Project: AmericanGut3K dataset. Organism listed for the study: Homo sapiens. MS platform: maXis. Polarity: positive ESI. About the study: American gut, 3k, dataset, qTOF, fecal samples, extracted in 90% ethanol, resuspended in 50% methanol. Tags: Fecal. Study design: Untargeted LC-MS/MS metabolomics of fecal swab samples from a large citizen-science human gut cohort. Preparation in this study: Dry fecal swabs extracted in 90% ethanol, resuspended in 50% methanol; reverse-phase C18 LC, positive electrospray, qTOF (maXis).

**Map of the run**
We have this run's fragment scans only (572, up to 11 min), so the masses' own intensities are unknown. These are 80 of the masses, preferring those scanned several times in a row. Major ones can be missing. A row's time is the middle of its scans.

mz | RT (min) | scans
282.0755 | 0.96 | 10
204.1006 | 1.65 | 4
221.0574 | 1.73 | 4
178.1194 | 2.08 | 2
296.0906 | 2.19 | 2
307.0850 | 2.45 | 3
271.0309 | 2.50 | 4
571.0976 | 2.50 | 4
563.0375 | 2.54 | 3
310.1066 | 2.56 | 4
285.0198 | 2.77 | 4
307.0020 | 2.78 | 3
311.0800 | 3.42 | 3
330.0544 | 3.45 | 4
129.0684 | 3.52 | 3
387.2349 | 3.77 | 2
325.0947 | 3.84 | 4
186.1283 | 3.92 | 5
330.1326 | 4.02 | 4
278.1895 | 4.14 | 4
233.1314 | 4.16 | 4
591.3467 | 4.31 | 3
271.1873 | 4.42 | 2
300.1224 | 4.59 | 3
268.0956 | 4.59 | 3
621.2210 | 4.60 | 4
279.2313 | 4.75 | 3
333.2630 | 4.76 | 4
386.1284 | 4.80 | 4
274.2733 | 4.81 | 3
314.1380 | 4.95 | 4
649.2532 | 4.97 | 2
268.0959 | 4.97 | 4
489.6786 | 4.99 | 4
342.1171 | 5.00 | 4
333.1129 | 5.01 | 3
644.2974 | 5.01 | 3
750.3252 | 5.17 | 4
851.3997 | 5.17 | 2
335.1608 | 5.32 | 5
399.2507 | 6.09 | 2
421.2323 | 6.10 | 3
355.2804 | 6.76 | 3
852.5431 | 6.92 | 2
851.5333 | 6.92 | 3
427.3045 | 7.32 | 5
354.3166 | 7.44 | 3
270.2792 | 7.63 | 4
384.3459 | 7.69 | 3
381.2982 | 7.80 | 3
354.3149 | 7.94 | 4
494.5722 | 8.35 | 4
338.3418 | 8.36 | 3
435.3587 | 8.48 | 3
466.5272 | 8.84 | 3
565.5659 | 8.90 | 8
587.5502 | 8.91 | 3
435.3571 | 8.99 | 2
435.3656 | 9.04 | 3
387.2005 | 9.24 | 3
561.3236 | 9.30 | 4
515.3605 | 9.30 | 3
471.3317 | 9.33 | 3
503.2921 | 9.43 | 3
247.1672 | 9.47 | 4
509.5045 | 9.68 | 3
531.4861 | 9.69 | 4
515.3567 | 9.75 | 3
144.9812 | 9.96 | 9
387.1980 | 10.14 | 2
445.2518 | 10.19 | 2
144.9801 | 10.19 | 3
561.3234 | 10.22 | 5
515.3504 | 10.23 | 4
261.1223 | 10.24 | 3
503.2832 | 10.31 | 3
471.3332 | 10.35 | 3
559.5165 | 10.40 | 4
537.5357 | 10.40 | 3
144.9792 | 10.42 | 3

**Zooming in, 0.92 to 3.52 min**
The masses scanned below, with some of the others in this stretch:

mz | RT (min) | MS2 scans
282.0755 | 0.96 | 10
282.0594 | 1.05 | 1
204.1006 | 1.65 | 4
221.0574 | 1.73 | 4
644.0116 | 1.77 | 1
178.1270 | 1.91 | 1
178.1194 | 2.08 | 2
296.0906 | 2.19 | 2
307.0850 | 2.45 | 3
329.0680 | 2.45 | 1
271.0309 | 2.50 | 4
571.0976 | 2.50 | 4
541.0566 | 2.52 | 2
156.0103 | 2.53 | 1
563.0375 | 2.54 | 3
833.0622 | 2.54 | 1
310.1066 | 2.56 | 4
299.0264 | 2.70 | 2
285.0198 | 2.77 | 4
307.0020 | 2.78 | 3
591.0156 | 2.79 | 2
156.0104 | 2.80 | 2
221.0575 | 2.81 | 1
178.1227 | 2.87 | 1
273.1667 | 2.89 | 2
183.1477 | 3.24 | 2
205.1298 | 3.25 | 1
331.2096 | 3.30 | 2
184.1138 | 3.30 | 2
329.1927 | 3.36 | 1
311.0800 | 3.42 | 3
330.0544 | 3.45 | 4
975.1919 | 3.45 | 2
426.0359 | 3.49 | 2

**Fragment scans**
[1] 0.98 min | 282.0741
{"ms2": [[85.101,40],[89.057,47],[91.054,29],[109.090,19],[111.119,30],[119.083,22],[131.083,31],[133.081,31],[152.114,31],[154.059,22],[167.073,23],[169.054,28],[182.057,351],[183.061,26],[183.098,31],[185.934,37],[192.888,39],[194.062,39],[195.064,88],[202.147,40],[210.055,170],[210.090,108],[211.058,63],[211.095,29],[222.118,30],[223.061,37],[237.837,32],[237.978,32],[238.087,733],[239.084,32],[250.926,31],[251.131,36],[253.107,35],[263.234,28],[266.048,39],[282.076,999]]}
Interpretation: Likely formula C16H11NO4 ([M+H]+, ion C16H12NO4+). This scan alone may not settle the call.
Peak assignments:
- m/z 210.055 C13H8NO2+ loss of C3H4O2
- m/z 210.090 C14H12NO+ loss of C2O3
- m/z 238.087 C15H12NO2+ loss of CO2
- m/z 282.076 C16H12NO4+ (precursor)

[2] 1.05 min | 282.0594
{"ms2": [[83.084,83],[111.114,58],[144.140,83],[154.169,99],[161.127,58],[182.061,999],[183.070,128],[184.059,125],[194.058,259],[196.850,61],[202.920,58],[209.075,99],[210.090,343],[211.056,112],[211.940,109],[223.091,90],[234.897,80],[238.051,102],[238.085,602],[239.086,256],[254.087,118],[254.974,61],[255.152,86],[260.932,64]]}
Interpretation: Formula candidates: C16H12NO2S+, score 0.15.

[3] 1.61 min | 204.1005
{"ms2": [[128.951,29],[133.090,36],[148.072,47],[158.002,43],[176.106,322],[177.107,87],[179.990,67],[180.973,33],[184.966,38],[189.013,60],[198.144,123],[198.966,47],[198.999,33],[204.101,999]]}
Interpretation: Best ion formula, uncertain: C12H14NO2+. This scan alone may not settle the call.

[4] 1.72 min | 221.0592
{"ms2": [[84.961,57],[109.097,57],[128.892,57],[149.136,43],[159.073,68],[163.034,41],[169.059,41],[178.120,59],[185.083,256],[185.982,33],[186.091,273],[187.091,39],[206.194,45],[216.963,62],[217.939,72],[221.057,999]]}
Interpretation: The ion is C10H10ClN4+. This scan alone may not settle the call.

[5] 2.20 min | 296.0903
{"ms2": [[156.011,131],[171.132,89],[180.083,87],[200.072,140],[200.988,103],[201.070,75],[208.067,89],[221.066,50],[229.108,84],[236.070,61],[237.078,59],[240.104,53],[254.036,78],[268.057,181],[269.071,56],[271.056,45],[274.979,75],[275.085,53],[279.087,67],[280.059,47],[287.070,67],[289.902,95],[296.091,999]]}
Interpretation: Best ion formula, uncertain: C17H14NO4+. This scan alone may not settle the call.

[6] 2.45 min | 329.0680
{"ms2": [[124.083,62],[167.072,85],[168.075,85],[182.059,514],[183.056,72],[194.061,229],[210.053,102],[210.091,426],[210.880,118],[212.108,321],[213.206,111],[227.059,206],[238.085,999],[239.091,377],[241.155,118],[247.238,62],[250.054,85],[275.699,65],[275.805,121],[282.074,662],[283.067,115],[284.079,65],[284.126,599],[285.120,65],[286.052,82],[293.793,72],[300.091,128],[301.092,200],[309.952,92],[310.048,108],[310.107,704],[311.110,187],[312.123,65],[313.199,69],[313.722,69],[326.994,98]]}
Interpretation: Best ion formula, uncertain: C13H14N4NaO3S+. This ion alone may not settle the call.

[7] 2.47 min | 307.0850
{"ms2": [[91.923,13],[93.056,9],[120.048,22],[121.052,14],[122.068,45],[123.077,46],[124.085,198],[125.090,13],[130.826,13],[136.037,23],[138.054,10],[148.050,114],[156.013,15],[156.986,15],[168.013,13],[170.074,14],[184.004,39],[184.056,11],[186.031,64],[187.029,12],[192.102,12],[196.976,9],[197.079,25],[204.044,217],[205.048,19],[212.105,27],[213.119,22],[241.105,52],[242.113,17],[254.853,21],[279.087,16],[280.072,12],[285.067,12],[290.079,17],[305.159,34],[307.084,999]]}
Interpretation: Tentatively Cc1cc(C)nc(NS(=O)(=O)c2ccc(NC=O)cc2)n1 (C13H14N4O3S, [M+H]+). Likely class: Benzene and substituted derivatives.
Chance of each structure for C13H14N4O3S [M+H]+:
- Cc1cc(C)nc(NS(=O)(=O)c2ccc(NC=O)cc2)n1 69%
- something else 31%
Peak assignments:
- m/z 120.048 C4H10NOS+ loss of C9H5N3O2
- m/z 136.037 C5H4N4O+•
- m/z 148.050 C7H6N3O+ loss of C6H9NO2S
- m/z 170.074 C7H12N3S+ loss of C6H3NO3
- m/z 184.004 C5H4N4O2S+•
- m/z 186.031 C11H6O3+•
- m/z 192.102 C11H14NO2+ loss of C2HN3OS
- m/z 197.079 C8H11N3O3+•
- m/z 204.044 C6H10N3O3S+ loss of C7H5N
- m/z 212.105 C12H12N4+•
- m/z 307.084 C13H15N4O3S+ (precursor)

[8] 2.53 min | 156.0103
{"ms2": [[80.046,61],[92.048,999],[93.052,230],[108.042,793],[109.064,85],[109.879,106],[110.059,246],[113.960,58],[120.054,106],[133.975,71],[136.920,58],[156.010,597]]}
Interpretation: Best ion formula, uncertain: C6H6NO2S+. This scan alone may not settle the call.

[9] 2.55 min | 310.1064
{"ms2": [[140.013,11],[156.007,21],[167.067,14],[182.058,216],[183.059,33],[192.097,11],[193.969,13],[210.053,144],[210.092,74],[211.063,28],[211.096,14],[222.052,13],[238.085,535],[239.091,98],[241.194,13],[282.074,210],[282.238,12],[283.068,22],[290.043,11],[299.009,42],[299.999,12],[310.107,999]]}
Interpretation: Formula candidates: C10H20N3O6S+, score 0.16. Precursor loses C2H4 to 282.074.

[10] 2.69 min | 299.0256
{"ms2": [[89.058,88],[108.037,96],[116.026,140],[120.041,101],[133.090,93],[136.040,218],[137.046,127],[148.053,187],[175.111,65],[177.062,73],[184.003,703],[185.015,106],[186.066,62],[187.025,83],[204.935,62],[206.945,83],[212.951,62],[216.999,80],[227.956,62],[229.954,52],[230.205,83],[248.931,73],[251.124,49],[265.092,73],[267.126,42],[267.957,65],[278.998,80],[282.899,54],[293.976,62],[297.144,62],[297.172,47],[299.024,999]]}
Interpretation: The ion is C10H11N4O3S2+. This scan alone may not settle the call.

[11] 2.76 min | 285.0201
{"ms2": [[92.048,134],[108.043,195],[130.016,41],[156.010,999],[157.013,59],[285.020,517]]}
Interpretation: Putatively Sulfachloropyridazine (C10H9ClN4O2S, [M+H]+): Nc1ccc(S(=O)(=O)Nc2ccc(Cl)nn2)cc1 Alternative with the same formula: Sulfaclozine (Nc1ccc(S(=O)(=O)Nc2cncc(Cl)n2)cc1).
Peak assignments:
- m/z 108.043 C6H6NO+ loss of C4H4ClN3OS
- m/z 130.016 C4H5ClN3+ loss of C6H5NO2S
- m/z 156.010 C4H4N4OS+•
- m/z 285.020 C10H10ClN4O2S+ (precursor)

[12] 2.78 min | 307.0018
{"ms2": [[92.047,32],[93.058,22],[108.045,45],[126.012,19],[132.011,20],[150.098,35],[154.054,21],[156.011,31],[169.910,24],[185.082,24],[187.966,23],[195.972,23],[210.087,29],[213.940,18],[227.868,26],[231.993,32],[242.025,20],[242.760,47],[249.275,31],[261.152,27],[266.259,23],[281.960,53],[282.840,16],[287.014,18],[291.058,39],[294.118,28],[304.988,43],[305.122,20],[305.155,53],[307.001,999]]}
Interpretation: Comes out with scan 11, and together they fit one molecule, C10H9ClN4O2S, as [M+H]+ there and [M+Na]+ here. So this ion is probably C10H9ClN4NaO2S+.

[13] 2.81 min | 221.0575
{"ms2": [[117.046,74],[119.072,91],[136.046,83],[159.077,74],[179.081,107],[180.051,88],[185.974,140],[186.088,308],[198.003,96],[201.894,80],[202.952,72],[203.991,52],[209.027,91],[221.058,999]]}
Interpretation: The ion is C10H10ClN4+. This scan alone may not settle the call.

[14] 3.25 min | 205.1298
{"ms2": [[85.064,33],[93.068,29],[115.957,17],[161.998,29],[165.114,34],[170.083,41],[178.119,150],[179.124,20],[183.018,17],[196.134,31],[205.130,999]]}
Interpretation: Best ion formula, uncertain: C10H18N2NaO+. This scan alone may not settle the call.
Peak assignments:
- m/z 85.064 C5H9O+ loss of C5H9N2Na
- m/z 165.114 C10H15NO+•
- m/z 178.119 C9H17NNaO+ loss of HCN
- m/z 205.130 C10H18N2NaO+ (precursor)

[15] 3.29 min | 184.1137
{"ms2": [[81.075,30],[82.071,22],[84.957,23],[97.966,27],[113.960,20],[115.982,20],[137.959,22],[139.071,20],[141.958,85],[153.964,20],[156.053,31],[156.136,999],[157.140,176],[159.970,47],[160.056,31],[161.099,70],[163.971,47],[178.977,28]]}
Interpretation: Likely inorganic or metal-containing ion. This scan alone may not settle the call.

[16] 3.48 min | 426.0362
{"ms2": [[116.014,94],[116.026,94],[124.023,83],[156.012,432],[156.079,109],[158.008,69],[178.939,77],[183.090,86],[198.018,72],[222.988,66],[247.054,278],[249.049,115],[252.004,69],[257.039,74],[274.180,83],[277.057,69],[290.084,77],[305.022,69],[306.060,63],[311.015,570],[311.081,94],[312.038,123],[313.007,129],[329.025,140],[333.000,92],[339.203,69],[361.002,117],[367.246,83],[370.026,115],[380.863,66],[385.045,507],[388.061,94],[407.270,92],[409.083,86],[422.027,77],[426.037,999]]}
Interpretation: Likely formula C15H15N5O4S3 ([M+H]+, ion C15H16N5O4S3+). This scan alone may not settle the call.
Chance of each structure for C15H15N5O4S3 [M+H]+:
- Cc1nnc(NS(=O)(=O)c2ccc(NS(=O)(=O)c3ccc(N)cc3)cc2)s1 (in silico) 16%
- something else 84%
Peak assignments:
- m/z 222.988 C10H7O2S2+
- m/z 247.054 C12H11N2O2S+ loss of C3H5N3O2S2
- m/z 252.004 C5H10N5OS3+ loss of C10H6O3
- m/z 277.057 C12H13N4S2+ loss of C3H3NO4S
- m/z 290.084 C13H14N4O2S+•
- m/z 305.022 C14H13N2S3+ loss of CH3N3O4
- m/z 306.060 C13H14N4OS2+•
- m/z 311.015 C12H11N2O4S2+ loss of C3H5N3S
- m/z 329.025 C10H11N5O4S2+•
- m/z 333.000 C14H9N2O4S2+ loss of CH7N3S
- m/z 426.037 C15H16N5O4S3+ (precursor)

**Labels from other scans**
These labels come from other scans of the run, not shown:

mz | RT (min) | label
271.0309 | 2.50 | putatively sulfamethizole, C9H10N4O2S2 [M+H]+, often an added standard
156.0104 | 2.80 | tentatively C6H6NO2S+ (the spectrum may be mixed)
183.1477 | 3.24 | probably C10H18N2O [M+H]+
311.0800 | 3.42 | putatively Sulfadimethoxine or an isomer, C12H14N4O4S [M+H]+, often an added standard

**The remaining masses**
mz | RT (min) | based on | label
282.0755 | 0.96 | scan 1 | probably C16H11NO4 [M+H]+
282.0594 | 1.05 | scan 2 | unlabelled
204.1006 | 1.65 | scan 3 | tentatively C12H14NO2+
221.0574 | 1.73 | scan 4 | probably C10H10ClN4+
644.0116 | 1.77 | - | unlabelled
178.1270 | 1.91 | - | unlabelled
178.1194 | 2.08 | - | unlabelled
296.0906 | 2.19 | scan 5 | tentatively C17H14NO4+
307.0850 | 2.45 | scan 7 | tentatively Cc1cc(C)nc(NS(=O)(=O)c2ccc(NC=O)cc2)n1, C13H14N4O3S [M+H]+
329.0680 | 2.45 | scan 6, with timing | probably [M+Na]+ of the molecule that gives 307.0850 (tentatively Cc1cc(C)nc(NS(=O)(=O)c2ccc(NC=O)cc2)n1)
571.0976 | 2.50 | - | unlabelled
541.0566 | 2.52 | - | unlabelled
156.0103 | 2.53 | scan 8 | tentatively C6H6NO2S+
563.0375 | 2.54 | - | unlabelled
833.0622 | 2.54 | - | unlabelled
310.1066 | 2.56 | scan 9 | unlabelled
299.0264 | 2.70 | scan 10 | probably C10H11N4O3S2+
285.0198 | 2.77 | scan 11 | putatively Sulfachloropyridazine or an isomer, C10H9ClN4O2S [M+H]+, often an added standard
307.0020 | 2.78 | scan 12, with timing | probably [M+Na]+ of the molecule that gives 285.0198 (putatively Sulfachloropyridazine or an isomer), often an added standard
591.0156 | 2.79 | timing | probably [2M+Na]+ of the molecule that gives 285.0198 (putatively Sulfachloropyridazine or an isomer), often an added standard
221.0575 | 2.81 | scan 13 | probably C10H10ClN4+
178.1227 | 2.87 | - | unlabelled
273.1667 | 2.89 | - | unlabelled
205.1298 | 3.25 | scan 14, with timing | probably [M+Na]+ of the molecule that gives 183.1477 (C10H18N2O)
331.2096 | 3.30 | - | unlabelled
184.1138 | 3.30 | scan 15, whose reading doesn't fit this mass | unlabelled
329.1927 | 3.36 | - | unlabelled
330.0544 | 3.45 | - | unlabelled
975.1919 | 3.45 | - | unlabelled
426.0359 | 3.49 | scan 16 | probably C15H15N5O4S3 [M+H]+

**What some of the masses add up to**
- At 2.45 min, 2 masses probably come from one molecule, tentatively Cc1cc(C)nc(NS(=O)(=O)c2ccc(NC=O)cc2)n1 (C13H14N4O3S): 307.0850 [M+H]+ and 329.0680 [M+Na]+.
- At 2.77 min, 3 masses probably come from one molecule, putatively Sulfachloropyridazine or an isomer (C10H9ClN4O2S), often an added standard: 285.0198 [M+H]+, 307.0020 [M+Na]+ and 591.0156 [2M+Na]+.
- At 3.24 min, 2 masses probably come from one molecule, C10H18N2O: 183.1477 [M+H]+ and 205.1298 [M+Na]+.